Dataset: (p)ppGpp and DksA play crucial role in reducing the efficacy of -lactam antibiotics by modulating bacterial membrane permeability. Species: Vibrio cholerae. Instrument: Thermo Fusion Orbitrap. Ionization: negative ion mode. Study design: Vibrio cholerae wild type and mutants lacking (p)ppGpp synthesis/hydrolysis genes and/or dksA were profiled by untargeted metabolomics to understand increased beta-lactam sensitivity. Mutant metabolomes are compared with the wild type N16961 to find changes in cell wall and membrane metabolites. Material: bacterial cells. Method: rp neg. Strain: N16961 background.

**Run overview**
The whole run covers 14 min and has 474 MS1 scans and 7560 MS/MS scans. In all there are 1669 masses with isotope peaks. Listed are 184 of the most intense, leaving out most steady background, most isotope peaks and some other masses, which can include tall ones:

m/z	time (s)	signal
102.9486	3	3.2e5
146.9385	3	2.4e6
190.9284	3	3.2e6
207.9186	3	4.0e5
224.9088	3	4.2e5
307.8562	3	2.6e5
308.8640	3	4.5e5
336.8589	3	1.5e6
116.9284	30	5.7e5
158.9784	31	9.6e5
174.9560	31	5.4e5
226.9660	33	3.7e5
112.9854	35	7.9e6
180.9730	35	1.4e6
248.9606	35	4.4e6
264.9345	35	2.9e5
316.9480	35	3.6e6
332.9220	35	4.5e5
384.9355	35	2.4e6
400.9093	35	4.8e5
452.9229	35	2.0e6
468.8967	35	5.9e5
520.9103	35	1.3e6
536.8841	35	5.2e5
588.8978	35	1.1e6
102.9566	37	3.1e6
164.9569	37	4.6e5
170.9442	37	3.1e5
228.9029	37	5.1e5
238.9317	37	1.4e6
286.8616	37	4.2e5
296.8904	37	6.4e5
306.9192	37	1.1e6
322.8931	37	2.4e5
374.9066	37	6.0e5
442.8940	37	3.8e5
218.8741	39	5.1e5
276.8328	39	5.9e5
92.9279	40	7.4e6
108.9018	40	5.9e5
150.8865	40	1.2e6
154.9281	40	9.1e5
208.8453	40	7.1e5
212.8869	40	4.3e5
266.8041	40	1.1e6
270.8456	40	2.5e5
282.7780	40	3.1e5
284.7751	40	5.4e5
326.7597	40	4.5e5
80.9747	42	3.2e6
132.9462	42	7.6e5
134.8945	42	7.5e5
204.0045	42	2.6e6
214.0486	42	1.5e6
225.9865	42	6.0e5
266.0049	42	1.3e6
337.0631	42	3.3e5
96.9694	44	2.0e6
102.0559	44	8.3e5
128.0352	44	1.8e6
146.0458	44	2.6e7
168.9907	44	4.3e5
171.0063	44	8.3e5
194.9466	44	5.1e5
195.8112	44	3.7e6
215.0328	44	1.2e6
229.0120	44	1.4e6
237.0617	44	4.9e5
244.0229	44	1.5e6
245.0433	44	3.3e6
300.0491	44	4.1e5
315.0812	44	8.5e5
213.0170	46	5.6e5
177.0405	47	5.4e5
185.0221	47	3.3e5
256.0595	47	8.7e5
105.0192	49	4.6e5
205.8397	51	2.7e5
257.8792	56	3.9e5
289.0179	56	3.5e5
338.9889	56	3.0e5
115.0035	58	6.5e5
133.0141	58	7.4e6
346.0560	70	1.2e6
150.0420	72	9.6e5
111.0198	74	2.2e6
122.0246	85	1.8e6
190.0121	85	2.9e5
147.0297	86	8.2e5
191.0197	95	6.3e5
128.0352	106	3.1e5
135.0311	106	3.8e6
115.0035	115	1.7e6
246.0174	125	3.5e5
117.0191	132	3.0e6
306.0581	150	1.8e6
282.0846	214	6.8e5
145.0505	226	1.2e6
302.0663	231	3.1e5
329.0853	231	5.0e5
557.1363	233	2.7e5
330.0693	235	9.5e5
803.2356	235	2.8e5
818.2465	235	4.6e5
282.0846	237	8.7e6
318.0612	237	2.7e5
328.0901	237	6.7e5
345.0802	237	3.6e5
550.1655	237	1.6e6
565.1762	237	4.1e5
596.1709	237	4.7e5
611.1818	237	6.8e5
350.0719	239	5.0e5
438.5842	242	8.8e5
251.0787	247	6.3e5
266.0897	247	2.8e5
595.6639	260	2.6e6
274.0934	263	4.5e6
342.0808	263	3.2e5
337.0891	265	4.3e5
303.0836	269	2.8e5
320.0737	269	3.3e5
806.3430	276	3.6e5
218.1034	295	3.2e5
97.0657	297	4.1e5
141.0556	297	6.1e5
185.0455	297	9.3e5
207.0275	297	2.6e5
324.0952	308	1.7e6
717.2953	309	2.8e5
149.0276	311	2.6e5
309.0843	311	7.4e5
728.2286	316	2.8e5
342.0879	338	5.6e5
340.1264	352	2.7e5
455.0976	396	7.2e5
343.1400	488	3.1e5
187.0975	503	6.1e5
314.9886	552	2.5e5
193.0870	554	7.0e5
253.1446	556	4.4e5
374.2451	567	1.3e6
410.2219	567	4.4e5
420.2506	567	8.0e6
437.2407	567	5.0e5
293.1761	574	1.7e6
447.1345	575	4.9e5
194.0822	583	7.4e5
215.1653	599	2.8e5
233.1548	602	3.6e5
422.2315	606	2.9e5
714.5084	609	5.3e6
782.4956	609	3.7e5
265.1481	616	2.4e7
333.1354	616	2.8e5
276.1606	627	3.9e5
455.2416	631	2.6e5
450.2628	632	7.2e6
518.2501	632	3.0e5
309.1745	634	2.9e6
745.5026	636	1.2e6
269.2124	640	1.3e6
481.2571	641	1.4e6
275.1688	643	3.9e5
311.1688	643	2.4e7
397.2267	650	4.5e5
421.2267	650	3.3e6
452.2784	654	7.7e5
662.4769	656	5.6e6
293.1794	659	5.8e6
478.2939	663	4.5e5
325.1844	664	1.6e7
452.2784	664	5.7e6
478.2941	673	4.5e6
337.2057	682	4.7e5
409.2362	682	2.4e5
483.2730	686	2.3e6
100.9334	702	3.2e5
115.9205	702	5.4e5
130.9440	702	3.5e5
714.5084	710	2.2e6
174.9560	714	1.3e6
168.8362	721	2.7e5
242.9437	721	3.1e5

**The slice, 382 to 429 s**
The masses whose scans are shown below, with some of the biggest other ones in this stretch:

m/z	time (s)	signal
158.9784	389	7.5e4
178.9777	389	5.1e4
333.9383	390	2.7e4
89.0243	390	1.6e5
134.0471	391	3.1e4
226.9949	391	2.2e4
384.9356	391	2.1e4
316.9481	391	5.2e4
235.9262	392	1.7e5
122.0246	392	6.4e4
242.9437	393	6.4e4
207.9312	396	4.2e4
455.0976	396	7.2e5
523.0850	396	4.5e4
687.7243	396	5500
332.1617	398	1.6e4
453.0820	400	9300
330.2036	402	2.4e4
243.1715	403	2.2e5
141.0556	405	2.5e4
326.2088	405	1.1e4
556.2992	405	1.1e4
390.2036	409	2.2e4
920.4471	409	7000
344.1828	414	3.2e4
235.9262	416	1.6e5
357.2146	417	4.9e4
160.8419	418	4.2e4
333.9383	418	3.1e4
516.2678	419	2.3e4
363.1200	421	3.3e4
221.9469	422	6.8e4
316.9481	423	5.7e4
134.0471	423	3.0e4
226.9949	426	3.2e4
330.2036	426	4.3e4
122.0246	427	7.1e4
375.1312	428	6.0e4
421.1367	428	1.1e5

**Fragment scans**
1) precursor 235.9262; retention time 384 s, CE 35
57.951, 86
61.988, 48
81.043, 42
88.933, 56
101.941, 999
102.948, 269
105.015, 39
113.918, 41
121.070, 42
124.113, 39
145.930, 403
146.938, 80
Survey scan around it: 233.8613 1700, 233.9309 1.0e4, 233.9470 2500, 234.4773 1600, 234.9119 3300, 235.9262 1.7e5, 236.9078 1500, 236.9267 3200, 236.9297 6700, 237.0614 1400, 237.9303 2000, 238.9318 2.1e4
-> Reads as inorganic or metal-containing ion.

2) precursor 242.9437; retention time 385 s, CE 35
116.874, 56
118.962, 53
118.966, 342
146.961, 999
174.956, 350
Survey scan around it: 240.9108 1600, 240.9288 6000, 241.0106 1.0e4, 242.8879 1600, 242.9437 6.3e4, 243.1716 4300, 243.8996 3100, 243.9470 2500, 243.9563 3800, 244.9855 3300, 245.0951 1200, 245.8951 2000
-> Reads as inorganic or metal-containing ion.

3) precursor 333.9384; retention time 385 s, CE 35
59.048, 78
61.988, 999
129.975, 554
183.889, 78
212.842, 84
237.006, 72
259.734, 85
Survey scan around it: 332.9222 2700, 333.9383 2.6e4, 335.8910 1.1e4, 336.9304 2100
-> Reads as salt cluster ion (C4NO7F6Na2-). This scan alone may not settle the call.

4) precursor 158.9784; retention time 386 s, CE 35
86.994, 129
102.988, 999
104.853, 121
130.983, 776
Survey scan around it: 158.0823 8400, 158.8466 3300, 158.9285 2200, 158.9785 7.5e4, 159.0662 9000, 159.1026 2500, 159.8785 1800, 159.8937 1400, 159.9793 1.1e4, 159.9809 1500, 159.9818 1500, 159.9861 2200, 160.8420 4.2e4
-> Reads as magnesium adduct ion (MgC3H3O6-).

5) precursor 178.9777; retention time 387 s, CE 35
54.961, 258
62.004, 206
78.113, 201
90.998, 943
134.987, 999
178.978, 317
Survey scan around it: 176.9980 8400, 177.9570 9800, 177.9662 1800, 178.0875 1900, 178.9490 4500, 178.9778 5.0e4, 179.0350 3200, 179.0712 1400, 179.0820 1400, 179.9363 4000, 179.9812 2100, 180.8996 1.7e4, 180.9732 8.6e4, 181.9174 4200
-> Reads as inorganic or metal-containing ion. This scan alone may not settle the call.

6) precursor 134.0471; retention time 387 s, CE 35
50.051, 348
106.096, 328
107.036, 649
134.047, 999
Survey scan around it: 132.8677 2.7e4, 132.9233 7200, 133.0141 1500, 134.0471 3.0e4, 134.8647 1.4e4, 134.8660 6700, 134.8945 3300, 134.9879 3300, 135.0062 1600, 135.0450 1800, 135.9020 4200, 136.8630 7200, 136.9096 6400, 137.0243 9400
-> C5H4N5-; most likely C5H5N5 as [M-H]-. No structure assigned.

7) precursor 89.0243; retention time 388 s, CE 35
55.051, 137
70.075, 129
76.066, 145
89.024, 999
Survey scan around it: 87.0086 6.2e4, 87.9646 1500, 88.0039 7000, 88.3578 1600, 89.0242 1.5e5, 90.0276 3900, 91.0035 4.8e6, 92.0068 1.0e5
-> The ion is C3H5O3-. This scan alone may not settle the call.

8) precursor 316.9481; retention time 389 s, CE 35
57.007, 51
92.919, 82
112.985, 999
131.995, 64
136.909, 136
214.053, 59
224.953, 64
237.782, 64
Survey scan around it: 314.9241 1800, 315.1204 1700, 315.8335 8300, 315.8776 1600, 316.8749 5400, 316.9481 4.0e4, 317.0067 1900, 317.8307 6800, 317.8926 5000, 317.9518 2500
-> Reads as inorganic or metal-containing ion.

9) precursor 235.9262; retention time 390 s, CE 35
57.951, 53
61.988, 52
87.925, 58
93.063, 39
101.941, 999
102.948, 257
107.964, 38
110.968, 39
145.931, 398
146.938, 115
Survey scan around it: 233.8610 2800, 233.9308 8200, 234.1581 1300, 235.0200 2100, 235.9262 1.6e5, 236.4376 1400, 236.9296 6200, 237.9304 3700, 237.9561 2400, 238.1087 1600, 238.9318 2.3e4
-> Reads as inorganic or metal-containing ion.

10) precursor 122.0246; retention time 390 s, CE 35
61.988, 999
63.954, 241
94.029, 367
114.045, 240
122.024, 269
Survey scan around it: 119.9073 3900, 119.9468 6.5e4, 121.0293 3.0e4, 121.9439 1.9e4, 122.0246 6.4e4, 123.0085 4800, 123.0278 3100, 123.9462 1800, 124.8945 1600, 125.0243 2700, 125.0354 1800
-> The ion is C6H4NO2-. Some main peaks are unassigned, so the spectrum may be mixed.

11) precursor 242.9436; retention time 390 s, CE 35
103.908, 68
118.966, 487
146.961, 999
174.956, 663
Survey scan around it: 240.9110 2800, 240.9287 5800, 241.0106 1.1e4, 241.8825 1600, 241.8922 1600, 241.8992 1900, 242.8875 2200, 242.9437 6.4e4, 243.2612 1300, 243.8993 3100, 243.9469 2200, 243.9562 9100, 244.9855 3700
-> Reads as inorganic or metal-containing ion. This scan alone may not settle the call.

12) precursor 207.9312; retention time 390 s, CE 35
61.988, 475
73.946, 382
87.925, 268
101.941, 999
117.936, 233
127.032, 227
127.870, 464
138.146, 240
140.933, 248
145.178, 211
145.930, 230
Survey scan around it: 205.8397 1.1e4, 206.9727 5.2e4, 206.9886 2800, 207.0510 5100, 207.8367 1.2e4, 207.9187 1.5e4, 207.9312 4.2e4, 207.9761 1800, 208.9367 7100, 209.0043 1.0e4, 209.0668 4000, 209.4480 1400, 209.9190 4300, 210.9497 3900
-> Reads as inorganic or metal-containing ion.

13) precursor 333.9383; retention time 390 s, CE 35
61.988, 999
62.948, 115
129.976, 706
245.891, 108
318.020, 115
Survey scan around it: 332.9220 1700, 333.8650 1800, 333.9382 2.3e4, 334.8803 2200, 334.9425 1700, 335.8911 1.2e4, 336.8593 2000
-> Reads as salt cluster ion (C4NO7F6Na2-). This scan alone may not settle the call.

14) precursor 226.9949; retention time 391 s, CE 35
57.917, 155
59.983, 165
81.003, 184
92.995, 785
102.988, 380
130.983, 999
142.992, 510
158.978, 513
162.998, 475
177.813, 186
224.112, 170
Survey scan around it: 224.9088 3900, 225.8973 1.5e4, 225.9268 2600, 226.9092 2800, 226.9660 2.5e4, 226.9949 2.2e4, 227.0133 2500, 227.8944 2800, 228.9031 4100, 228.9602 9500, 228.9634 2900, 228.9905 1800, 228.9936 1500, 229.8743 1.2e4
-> Best ion formula, uncertain: C5H2F7O2-. The call may need more than this one scan. Some main peaks are unassigned, so the spectrum may be mixed. The spectrum may be mixed.

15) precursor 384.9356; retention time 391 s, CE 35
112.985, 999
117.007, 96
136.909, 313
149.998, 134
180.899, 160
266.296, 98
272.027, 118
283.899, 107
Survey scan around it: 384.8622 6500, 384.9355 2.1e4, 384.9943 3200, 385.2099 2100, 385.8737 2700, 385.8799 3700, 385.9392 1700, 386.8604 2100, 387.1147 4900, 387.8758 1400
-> Reads as inorganic or metal-containing ion. This scan alone may not settle the call.

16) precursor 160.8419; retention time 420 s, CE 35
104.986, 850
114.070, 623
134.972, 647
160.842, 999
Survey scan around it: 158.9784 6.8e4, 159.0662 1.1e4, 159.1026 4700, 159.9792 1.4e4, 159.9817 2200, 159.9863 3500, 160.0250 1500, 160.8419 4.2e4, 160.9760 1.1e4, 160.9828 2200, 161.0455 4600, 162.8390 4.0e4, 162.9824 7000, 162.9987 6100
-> Reads as inorganic or metal-containing ion. This scan alone may not settle the call.

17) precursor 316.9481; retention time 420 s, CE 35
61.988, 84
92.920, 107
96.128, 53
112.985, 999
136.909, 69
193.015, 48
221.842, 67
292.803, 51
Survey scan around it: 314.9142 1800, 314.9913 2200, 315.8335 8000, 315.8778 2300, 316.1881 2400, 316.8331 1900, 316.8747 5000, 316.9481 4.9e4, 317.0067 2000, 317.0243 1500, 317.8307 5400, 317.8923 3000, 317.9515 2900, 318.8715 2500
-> Reads as inorganic or metal-containing ion.

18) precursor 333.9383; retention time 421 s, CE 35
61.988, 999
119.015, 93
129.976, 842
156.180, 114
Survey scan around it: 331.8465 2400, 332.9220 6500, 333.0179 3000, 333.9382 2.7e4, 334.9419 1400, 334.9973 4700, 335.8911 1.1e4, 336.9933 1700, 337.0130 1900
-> Reads as salt cluster ion (C4NO7F6Na2-). This scan alone may not settle the call.

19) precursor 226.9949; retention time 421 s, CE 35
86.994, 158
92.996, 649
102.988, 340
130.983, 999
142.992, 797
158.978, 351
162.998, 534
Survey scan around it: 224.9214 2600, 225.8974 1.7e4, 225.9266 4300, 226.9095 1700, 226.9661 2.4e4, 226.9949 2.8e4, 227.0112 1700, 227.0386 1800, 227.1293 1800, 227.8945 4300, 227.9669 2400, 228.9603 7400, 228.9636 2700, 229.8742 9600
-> The ion is C5H2F7O2-. The spectrum may be mixed.
Peaks:
- 162.998 C4HF6-
- 142.992 C4F5-
- 92.996 C3F3-

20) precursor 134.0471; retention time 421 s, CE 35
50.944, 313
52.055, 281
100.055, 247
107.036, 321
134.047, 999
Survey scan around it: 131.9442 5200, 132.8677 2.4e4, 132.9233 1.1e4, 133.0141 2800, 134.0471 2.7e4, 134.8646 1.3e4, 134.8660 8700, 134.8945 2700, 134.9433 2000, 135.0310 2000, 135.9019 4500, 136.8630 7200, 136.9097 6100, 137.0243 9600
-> Best ion formula, uncertain: C5H4N5-.

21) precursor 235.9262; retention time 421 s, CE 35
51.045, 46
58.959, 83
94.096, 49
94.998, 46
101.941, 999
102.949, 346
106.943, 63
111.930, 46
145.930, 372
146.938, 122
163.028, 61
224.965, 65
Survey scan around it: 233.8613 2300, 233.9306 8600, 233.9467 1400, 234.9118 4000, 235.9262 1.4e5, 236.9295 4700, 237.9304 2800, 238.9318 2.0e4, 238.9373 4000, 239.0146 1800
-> Reads as inorganic or metal-containing ion.

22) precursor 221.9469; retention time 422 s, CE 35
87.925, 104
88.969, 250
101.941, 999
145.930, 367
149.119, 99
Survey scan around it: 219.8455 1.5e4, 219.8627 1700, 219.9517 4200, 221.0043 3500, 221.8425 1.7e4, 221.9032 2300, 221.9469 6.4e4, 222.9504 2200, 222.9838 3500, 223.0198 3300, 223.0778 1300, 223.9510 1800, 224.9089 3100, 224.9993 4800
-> Reads as inorganic or metal-containing ion.

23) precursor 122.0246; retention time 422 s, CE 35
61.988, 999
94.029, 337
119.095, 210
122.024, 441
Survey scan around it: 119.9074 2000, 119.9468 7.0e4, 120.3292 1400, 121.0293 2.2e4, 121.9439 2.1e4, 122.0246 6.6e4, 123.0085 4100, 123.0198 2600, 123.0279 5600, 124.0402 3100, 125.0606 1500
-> Best ion formula, uncertain: C6H4NO2-. This scan alone may not settle the call. Some main peaks are unassigned, so the spectrum may be mixed.

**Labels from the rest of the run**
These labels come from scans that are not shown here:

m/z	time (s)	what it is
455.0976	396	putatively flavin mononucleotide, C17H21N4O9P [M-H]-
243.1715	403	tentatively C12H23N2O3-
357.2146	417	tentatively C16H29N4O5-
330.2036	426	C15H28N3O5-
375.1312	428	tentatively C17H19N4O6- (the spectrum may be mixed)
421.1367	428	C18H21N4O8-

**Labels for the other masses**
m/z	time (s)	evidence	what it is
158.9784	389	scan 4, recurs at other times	probably a magnesium adduct ion (perhaps background, or a peak's tail)
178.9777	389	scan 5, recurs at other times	probably an inorganic or metal-containing ion (perhaps background, or a peak's tail)
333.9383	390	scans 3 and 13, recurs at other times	probably a salt cluster ion (perhaps background, or a peak's tail)
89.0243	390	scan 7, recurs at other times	probably C3H5O3- (perhaps background, or a peak's tail)
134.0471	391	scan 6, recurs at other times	probably C5H5N5 [M-H]- (perhaps background, or a peak's tail)
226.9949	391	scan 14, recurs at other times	tentatively C5H2F7O2- (the spectrum may be mixed) (perhaps background, or a peak's tail)
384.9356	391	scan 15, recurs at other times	probably an inorganic or metal-containing ion (perhaps background, or a peak's tail)
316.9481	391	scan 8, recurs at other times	probably an inorganic or metal-containing ion (perhaps background, or a peak's tail)
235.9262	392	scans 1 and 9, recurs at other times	probably an inorganic or metal-containing ion (perhaps background, or a peak's tail)
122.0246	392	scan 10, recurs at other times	probably C6H4NO2- (the spectrum may be mixed) (perhaps background, or a peak's tail)
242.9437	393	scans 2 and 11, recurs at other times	probably an inorganic or metal-containing ion (perhaps background, or a peak's tail)
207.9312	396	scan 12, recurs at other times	probably an inorganic or metal-containing ion (perhaps background, or a peak's tail)
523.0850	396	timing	probably [M-H+HCOONa]- of the molecule that gives 455.0976 (putatively flavin mononucleotide)
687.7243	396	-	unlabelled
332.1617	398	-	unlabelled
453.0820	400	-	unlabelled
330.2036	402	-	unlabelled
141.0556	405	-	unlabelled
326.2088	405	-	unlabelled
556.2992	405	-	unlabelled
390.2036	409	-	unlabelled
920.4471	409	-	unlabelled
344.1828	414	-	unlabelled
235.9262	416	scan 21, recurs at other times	probably an inorganic or metal-containing ion (perhaps background, or a peak's tail)
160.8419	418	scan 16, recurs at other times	probably an inorganic or metal-containing ion (perhaps background, or a peak's tail)
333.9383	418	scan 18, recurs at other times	probably a salt cluster ion (perhaps background, or a peak's tail)
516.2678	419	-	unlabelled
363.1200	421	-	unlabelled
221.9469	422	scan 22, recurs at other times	probably an inorganic or metal-containing ion (perhaps background, or a peak's tail)
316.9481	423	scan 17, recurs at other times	probably an inorganic or metal-containing ion (perhaps background, or a peak's tail)
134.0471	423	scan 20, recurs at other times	tentatively C5H4N5- (perhaps background, or a peak's tail)
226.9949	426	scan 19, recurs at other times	C5H2F7O2- (the spectrum may be mixed) (perhaps background, or a peak's tail)
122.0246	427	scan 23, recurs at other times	tentatively C6H4NO2- (the spectrum may be mixed) (perhaps background, or a peak's tail)

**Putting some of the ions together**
- At 396 s, 2 masses probably come from one molecule, putatively flavin mononucleotide (C17H21N4O9P): 455.0976 [M-H]- and 523.0850 [M-H+HCOONa]-.